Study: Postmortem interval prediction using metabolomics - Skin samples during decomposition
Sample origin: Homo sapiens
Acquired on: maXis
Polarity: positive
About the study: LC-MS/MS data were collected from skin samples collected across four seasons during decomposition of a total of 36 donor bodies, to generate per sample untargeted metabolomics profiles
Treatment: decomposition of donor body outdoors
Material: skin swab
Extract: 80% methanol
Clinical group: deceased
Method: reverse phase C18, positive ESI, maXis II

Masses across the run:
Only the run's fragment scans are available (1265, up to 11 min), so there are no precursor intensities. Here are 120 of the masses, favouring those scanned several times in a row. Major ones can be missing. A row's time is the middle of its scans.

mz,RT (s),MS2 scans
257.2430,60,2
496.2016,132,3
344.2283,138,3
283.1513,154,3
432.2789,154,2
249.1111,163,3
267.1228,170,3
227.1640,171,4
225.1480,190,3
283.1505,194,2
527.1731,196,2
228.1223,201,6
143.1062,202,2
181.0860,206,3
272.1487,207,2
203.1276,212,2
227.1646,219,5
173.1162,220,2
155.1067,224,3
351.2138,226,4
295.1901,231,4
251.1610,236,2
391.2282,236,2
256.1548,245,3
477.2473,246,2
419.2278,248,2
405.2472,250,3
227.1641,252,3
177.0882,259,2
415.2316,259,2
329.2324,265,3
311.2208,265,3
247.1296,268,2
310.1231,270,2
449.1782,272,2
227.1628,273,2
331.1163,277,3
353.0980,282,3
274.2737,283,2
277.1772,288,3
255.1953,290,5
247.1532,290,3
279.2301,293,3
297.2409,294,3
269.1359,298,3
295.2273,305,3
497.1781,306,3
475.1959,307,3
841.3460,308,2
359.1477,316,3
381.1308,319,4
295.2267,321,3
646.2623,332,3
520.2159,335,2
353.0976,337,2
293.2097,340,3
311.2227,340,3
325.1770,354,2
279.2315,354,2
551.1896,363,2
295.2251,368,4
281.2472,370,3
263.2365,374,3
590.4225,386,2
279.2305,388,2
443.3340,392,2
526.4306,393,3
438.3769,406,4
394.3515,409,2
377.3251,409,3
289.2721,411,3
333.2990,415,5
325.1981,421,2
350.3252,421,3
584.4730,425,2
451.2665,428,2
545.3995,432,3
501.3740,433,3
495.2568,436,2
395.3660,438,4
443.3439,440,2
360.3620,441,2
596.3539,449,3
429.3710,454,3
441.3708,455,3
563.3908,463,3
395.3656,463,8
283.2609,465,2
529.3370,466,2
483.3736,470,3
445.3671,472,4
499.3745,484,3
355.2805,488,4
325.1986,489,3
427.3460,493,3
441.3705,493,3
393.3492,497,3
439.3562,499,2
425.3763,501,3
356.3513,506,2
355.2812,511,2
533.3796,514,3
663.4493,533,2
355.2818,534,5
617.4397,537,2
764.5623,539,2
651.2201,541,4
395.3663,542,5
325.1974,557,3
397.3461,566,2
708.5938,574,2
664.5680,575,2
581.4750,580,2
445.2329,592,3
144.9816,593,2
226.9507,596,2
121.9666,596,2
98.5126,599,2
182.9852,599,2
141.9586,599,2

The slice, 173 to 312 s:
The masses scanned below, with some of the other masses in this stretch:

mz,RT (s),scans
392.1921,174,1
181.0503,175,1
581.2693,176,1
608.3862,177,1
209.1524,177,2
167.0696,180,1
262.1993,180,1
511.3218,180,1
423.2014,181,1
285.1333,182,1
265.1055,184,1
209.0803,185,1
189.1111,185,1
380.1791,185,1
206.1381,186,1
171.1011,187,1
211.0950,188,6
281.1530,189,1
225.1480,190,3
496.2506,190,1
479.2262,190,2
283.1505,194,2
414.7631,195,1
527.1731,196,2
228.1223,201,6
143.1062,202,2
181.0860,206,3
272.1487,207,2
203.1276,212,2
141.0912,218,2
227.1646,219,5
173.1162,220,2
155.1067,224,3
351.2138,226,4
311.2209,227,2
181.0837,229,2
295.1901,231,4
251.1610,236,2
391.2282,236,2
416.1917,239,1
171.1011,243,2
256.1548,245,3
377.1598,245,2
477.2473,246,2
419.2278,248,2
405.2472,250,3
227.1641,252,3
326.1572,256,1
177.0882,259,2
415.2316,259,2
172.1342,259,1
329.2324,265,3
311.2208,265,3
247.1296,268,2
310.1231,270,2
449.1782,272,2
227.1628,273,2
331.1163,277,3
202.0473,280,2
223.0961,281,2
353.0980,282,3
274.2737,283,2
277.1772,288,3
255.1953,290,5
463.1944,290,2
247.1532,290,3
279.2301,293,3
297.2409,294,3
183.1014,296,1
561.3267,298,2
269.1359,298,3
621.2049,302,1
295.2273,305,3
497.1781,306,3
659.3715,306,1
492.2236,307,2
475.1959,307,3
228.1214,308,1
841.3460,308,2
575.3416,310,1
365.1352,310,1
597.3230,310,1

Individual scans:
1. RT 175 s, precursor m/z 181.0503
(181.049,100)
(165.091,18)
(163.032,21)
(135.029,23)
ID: Ion formula probably C9H9O4+. This scan alone may not settle the call.

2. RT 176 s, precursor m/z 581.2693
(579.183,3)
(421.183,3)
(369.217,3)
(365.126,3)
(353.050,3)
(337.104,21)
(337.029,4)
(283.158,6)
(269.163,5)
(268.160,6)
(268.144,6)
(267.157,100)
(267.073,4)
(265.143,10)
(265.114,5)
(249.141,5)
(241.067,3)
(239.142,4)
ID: Ion formula probably C31H42NaO9+. This scan alone may not settle the call. Estimated probability 0.71.
Peak formulas, by exact mass:
  269.163 = C11H25O7+
  337.029 = C16H10NaO7+

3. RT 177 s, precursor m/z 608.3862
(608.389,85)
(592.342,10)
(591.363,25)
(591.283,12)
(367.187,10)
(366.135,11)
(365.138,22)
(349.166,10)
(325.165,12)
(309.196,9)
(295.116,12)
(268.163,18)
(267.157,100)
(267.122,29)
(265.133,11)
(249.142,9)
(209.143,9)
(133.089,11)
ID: Likely HO-PEG13-OH, OCCOCCOCCOCCOCCOCCOCCOCCOCCOCCOCCOCCOCCO (C26H54O14, [M+NH4]+). Estimated probability 0.76. Class: Organooxygen compounds. This scan alone may not settle the call.
Peak formulas, by exact mass:
  267.122 = C14H19O5+
  267.157 = C15H23O4+
  295.116 = C15H19O6+
  325.165 = C17H25O6+
  591.363 = C26H55O14+ (loss of NH3)
  608.389 = C26H58NO14+ (precursor)
Structure candidates for C26H54O14 [M+NH4]+, most likely first:
  0.76 HO-PEG13-OH, OCCOCCOCCOCCOCCOCCOCCOCCOCCOCCOCCOCCOCCO
  0.24 other

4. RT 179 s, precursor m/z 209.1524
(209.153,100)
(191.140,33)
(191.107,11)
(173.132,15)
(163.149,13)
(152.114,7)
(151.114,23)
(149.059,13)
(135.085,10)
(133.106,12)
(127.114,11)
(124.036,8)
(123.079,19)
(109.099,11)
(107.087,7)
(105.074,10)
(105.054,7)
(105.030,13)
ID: Ion formula probably C13H21O2+.

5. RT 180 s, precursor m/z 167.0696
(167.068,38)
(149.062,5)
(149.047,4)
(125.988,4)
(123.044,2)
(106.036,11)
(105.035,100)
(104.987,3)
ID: [M+H]+ of C9H10O3; best candidate, uncertain: 2-Hydroxyethyl benzoate, O=C(OCCO)c1ccccc1. Estimated probability 0.68.
Peak formulas, by exact mass:
  105.035 = C7H5O+ (loss of C2H6O2)
Structure candidates for C9H10O3 [M+H]+, most likely first:
  0.68 2-Hydroxyethyl benzoate, O=C(OCCO)c1ccccc1
  0.03 2-phenyl-1,3-dioxolan-2-ol, OC1(c2ccccc2)OCCO1
  0.29 other

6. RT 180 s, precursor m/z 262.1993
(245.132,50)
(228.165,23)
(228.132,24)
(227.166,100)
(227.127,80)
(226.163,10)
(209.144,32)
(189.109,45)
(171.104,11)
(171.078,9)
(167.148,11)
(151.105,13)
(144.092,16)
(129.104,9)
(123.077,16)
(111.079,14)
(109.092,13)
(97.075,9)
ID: Composition C13H28NO4+; not identified further. This scan alone may not settle the call. Some main peaks are unassigned, so the spectrum may be mixed.

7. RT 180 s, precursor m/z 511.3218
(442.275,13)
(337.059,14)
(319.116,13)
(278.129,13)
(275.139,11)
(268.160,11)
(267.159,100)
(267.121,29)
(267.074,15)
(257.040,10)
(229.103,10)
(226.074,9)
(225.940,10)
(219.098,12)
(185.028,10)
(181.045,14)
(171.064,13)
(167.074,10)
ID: Composition C26H48NaO8+; not identified further. This scan alone may not settle the call. Estimated probability 0.95.
Peak formulas, by exact mass:
  185.028 = C4H9O8+
  219.098 = C11H16NaO3+

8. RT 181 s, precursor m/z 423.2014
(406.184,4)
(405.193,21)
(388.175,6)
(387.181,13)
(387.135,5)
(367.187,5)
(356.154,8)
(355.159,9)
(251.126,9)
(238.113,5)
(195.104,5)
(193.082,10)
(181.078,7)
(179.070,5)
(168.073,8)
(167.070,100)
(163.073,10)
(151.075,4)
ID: Ion formula probably C22H31O8+. Another ion of the same compound would help confirm this. Estimated probability 0.84.
Peak formulas, by exact mass:
  167.070 = C9H11O3+
  179.070 = C10H11O3+
  195.104 = C11H15O3+
  251.126 = C14H19O4+ (loss of C8H12O4)
  387.181 = C22H27O6+ (loss of 2 H2O)
  405.193 = C22H29O7+ (loss of H2O)

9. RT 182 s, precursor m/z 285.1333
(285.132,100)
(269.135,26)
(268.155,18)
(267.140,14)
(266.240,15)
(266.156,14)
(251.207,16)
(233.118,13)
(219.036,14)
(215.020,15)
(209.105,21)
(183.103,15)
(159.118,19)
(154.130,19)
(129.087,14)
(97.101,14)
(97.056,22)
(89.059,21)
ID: Ion formula probably C12H22NaO6+. Another ion of the same compound would help confirm this. Some main peaks are unassigned, so the spectrum may be mixed.

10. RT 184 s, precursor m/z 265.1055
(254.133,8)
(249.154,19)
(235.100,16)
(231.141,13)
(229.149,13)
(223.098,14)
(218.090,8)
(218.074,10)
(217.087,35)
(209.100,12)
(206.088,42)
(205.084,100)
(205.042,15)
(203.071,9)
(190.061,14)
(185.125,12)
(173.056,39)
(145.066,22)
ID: Composition C14H17O5+; not identified further. This scan alone may not settle the call. Estimated probability 0.98.
Peak formulas, by exact mass:
  145.066 = C10H9O+ (loss of C4H8O4)
  203.071 = C12H11O3+ (loss of C2H6O2)
  205.084 = C12H13O3+ (loss of C2H4O2)
  217.087 = C13H13O3+ (loss of CH4O2)
  223.098 = C12H15O4+ (loss of C2H2O)

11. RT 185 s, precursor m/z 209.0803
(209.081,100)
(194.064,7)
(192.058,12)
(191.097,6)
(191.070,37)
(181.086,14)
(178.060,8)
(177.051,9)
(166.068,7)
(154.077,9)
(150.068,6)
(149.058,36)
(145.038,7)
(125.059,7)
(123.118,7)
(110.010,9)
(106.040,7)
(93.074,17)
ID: Ion C11H13O4+, likely [M+H]+ of C11H12O4; structure open.

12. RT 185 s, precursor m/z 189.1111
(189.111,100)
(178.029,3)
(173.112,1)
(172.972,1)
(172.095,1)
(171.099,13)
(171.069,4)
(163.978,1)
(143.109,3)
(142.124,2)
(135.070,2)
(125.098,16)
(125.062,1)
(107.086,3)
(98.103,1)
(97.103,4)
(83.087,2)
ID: [M+H]+ of C9H16O4; best candidate, uncertain: Azelaic acid, O=C(O)CCCCCCCC(=O)O.

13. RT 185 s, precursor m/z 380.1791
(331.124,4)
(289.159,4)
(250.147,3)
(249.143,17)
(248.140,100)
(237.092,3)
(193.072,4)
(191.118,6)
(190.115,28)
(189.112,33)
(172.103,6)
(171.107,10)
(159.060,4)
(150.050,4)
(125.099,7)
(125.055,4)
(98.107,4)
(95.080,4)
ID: [M+H]+ of C18H25N3O6; best candidate, uncertain: CCCCCC(=O)Cc1cnc2ccn(C3OC(CO)C(O)C3O)c(=O)n12. Estimated probability 0.57.
Peak formulas, by exact mass:
  189.112 = C9H17O4+ (loss of C9H9N3O2)
  248.140 = C13H18N3O2+ (loss of C5H8O4)
Structure candidates for C18H25N3O6 [M+H]+, most likely first:
  0.57 CCCCCC(=O)Cc1cnc2ccn(C3OC(CO)C(O)C3O)c(=O)n12
  0.43 other

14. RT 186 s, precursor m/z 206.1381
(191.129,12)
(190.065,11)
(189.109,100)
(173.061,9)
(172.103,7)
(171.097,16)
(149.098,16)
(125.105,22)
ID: Elutes with scan 12, and the two masses fit one molecule, C9H16O4, as [M+H]+ there and [M+NH4]+ here. The ion is then C9H20NO4+.

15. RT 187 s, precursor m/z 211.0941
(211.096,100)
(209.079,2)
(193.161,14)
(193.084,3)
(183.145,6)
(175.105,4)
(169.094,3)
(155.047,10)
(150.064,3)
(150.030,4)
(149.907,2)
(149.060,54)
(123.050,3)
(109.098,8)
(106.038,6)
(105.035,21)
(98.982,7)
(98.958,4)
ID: Likely 2-(2-Hydroxyethoxy)ethyl benzoate, O=C(OCCOCCO)c1ccccc1 (C11H14O4, [M+H]+). Estimated probability 0.71. Class: Benzene and substituted derivatives. This scan alone may not settle the call.
Peak formulas, by exact mass:
  105.035 = C7H5O+ benzoyl
  149.060 = C9H9O2+ (*CCOC(=O)c1ccccc1)
  211.096 = C11H15O4+ (precursor)
Structure candidates for C11H14O4 [M+H]+, most likely first:
  0.71 2-(2-Hydroxyethoxy)ethyl benzoate, O=C(OCCOCCO)c1ccccc1
  0.29 other

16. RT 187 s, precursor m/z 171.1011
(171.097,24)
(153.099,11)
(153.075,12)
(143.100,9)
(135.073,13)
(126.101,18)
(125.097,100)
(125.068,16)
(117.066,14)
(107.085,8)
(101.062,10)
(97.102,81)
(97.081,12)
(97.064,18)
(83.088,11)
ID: Elutes with scan 12, and together they fit one molecule, C9H16O4, as [M+H]+ there and [M+H-H2O]+ here. The ion is then C9H15O3+.
Peak formulas, by exact mass:
  97.064 = C6H9O+ (loss of C3H6O2)
  97.102 = C7H13+ (loss of C2H2O3)
  107.085 = C8H11+ (loss of CH2O2 + H2O)
  125.097 = C8H13O+ (loss of CH2O2)
Structure candidates for C9H14O3 [M+H]+, most likely first:
  0.05 3-butyl-3-methyloxolane-2,5-dione, CCCCC1(C)CC(=O)OC1=O
  0.04 3,3,4,4-tetramethyloxane-2,6-dione, CC1(C)CC(=O)OC(=O)C1(C)C
  0.03 3-methyl-3-propyloxane-2,6-dione, CCCC1(C)CCC(=O)OC1=O
  0.88 other

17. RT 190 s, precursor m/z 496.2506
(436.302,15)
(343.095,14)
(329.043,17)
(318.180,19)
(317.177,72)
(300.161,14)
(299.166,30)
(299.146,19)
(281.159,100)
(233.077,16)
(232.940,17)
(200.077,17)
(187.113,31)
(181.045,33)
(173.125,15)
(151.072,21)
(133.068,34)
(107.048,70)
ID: Composition C25H38NO9+; not identified further. Another ion of the same compound would help confirm this. Estimated probability 0.91.
Peak formulas, by exact mass:
  107.048 = C7H7O+
  187.113 = C13H15O+
  200.077 = C5H14NO7+
  281.159 = C12H25O7+
  299.146 = C15H23O6+ (loss of C10H15NO3)
  299.166 = C19H23O3+ (loss of C6H15NO6)
  300.161 = C18H22NO3+ (loss of C7H16O6)

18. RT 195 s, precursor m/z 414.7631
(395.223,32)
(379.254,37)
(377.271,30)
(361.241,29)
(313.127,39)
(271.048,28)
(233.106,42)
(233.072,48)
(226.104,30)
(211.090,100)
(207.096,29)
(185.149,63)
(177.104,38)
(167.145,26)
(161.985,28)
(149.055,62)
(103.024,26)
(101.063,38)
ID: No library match. No formula scored well. Low-mass fragments fit 167.145 C11H19O+.

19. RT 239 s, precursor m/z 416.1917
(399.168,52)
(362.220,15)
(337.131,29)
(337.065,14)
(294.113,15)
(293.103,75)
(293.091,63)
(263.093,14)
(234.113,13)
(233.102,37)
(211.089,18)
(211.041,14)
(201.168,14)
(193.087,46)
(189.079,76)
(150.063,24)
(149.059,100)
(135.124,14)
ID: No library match. No formula scored well. Precursor loses NH3 to 399.168.

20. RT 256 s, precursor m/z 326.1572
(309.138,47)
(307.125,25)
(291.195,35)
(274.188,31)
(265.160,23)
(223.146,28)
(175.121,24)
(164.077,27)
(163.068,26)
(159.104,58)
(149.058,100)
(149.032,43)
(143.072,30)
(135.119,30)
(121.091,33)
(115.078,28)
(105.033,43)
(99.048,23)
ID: Ion formula probably C16H24NO6+. Another ion of the same compound would help confirm this. Some main peaks are unassigned, so the spectrum may be mixed.

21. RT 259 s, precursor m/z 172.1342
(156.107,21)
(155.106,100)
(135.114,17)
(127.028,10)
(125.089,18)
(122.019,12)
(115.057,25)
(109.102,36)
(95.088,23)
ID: Ion C9H18NO2+, likely [M+NH4]+ of C9H14O2; structure open. This scan alone may not settle the call. Estimated probability 0.84.
Peak formulas, by exact mass:
  109.102 = C8H13+ (loss of CH5NO2)
  155.106 = C9H15O2+ (loss of NH3)

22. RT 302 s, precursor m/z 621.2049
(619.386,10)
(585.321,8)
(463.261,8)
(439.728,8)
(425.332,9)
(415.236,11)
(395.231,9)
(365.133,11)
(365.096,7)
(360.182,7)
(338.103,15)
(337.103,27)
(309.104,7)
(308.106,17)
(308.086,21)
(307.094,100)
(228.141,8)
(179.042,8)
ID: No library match. Ranked ion formulas (unconfirmed): C30H34N2NaO11+ 0.08.

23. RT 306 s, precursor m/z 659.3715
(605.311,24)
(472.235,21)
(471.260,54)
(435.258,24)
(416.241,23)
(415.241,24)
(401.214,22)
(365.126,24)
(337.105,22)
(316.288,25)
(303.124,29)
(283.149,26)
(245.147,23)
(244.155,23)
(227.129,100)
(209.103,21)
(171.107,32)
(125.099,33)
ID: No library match. No formula scored well.

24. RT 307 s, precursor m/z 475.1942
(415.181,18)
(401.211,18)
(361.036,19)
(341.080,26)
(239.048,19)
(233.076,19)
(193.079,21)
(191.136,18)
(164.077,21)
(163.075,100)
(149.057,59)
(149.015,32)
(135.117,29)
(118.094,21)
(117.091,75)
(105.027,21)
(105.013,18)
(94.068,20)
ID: Ion formula probably C25H31O9+. Another ion of the same compound would help confirm this. Some main peaks are unassigned, so the spectrum may be mixed.

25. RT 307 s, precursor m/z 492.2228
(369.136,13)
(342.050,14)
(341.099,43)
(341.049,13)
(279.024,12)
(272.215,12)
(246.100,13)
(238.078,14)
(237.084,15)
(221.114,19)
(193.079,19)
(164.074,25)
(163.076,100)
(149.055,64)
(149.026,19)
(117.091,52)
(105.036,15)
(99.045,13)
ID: Ion formula probably C25H34NO9+. Another ion of the same compound would help confirm this.

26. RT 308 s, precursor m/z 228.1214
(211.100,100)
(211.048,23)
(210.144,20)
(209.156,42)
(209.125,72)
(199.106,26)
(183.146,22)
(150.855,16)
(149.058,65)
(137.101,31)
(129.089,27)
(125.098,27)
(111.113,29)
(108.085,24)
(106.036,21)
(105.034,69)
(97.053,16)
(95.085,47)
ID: Composition C11H18NO4+; not identified further. This scan alone may not settle the call. Some main peaks are unassigned, so the spectrum may be mixed.

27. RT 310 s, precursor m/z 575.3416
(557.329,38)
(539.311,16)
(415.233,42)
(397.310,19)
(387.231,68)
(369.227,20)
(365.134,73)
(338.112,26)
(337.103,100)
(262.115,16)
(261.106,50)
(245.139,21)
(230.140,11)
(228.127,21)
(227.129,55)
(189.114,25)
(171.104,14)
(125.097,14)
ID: Ion formula probably C29H51O11+. Some main peaks are unassigned, so the spectrum may be mixed.

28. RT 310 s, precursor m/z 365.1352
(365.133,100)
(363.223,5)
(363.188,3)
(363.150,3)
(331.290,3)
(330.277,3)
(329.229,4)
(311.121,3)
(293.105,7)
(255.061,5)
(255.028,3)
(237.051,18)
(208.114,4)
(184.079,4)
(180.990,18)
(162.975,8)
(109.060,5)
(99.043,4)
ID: Ion formula probably C20H22NaO5+.

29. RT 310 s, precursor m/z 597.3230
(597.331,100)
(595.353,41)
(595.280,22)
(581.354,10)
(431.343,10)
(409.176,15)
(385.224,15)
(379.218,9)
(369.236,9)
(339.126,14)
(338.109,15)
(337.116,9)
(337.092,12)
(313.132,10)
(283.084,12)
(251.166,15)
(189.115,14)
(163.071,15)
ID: Ion formula probably C29H50NaO11+. Another ion of the same compound would help confirm this.

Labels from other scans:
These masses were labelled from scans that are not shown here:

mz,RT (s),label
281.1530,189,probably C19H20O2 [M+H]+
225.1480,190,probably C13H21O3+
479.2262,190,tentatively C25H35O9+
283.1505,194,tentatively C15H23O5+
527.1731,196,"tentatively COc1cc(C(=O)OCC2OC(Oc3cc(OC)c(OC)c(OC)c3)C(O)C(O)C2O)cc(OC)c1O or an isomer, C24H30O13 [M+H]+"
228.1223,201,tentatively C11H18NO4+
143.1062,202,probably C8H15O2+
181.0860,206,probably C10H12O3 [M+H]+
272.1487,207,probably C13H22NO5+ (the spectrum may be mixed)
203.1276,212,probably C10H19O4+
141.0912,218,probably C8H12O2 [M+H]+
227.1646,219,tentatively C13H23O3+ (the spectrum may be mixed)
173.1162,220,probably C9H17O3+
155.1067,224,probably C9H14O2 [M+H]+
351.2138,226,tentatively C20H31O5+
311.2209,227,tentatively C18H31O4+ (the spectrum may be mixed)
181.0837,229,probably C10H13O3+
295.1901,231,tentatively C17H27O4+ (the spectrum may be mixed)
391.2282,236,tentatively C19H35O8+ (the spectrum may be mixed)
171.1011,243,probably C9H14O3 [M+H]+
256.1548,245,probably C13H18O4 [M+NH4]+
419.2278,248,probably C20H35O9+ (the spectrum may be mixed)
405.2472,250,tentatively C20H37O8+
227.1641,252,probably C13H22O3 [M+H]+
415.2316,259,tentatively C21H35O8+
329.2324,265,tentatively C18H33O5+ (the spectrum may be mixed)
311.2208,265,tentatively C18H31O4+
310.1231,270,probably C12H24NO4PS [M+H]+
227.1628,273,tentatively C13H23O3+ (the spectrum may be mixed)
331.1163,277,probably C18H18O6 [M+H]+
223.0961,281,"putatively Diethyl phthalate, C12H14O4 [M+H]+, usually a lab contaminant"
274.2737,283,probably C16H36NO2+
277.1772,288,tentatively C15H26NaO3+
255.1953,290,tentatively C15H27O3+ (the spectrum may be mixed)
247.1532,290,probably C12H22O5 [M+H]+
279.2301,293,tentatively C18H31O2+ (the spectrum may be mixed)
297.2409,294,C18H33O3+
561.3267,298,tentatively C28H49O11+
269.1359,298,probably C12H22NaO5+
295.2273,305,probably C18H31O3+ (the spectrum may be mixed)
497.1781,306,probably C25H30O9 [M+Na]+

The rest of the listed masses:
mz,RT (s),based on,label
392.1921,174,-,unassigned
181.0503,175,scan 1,tentatively C9H9O4+
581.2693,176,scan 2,tentatively C31H42NaO9+
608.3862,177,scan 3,"likely HO-PEG13-OH, C26H54O14 [M+NH4]+, usually a lab contaminant"
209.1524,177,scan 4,tentatively C13H21O2+
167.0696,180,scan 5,"tentatively 2-Hydroxyethyl benzoate, C9H10O3 [M+H]+, usually a lab contaminant"
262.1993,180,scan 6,probably C13H28NO4+ (the spectrum may be mixed)
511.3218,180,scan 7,probably C26H48NaO8+
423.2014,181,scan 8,tentatively C22H31O8+
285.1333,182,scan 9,tentatively C12H22NaO6+ (the spectrum may be mixed)
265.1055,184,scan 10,probably C14H17O5+
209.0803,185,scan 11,probably C11H12O4 [M+H]+
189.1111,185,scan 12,"tentatively Azelaic acid, C9H16O4 [M+H]+"
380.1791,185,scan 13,"tentatively CCCCCC(=O)Cc1cnc2ccn(C3OC(CO)C(O)C3O)c(=O)n12, C18H25N3O6 [M+H]+"
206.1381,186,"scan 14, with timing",probably [M+NH4]+ of the molecule that gives 189.1111 (tentatively Azelaic acid)
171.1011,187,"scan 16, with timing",probably [M+H-H2O]+ of the molecule that gives 189.1111 (tentatively Azelaic acid)
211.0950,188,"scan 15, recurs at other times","likely 2-(2-Hydroxyethoxy)ethyl benzoate, C11H14O4 [M+H]+, usually a lab contaminant (perhaps background, or a peak's tail)"
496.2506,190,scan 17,probably C25H38NO9+
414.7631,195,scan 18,unassigned
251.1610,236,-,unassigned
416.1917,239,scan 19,unassigned
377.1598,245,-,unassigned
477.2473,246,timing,probably [2M+H]+ of the molecule that gives 256.1548 (C13H18O4)
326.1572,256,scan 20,tentatively C16H24NO6+ (the spectrum may be mixed)
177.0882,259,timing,probably [M+Na]+ of the molecule that gives 172.1342 (C9H14O2)
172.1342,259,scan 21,probably C9H14O2 [M+NH4]+
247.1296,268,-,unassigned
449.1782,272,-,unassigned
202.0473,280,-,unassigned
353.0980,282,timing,probably [M+Na]+ of the molecule that gives 331.1163 (C18H18O6)
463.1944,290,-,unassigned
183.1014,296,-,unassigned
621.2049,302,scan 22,unassigned
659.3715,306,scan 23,unassigned
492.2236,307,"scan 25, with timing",probably [M+NH4]+ of the molecule that gives 497.1781 (C25H30O9)
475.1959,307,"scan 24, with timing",probably [M+H]+ of the molecule that gives 497.1781 (C25H30O9)
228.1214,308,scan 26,probably C11H18NO4+ (the spectrum may be mixed)
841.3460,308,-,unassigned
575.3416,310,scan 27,tentatively C29H51O11+ (the spectrum may be mixed)
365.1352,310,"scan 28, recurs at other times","tentatively C20H22NaO5+ (perhaps background, or a peak's tail)"
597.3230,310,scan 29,tentatively C29H50NaO11+

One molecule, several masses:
- At 185 s, 3 masses probably come from one molecule, tentatively Azelaic acid (C9H16O4): 189.1111 [M+H]+, 206.1381 [M+NH4]+ and 171.1011 [M+H-H2O]+.
- At 245 s, 2 masses probably come from one molecule, C13H18O4: 256.1548 [M+NH4]+ and 477.2473 [2M+H]+.
- At 259 s, 2 masses probably come from one molecule, C9H14O2: 172.1342 [M+NH4]+ and 177.0882 [M+Na]+.
- At 277 s, 2 masses probably come from one molecule, C18H18O6: 331.1163 [M+H]+ and 353.0980 [M+Na]+.
- At 306 s, 3 masses probably come from one molecule, C25H30O9: 497.1781 [M+Na]+, 475.1959 [M+H]+ and 492.2236 [M+NH4]+.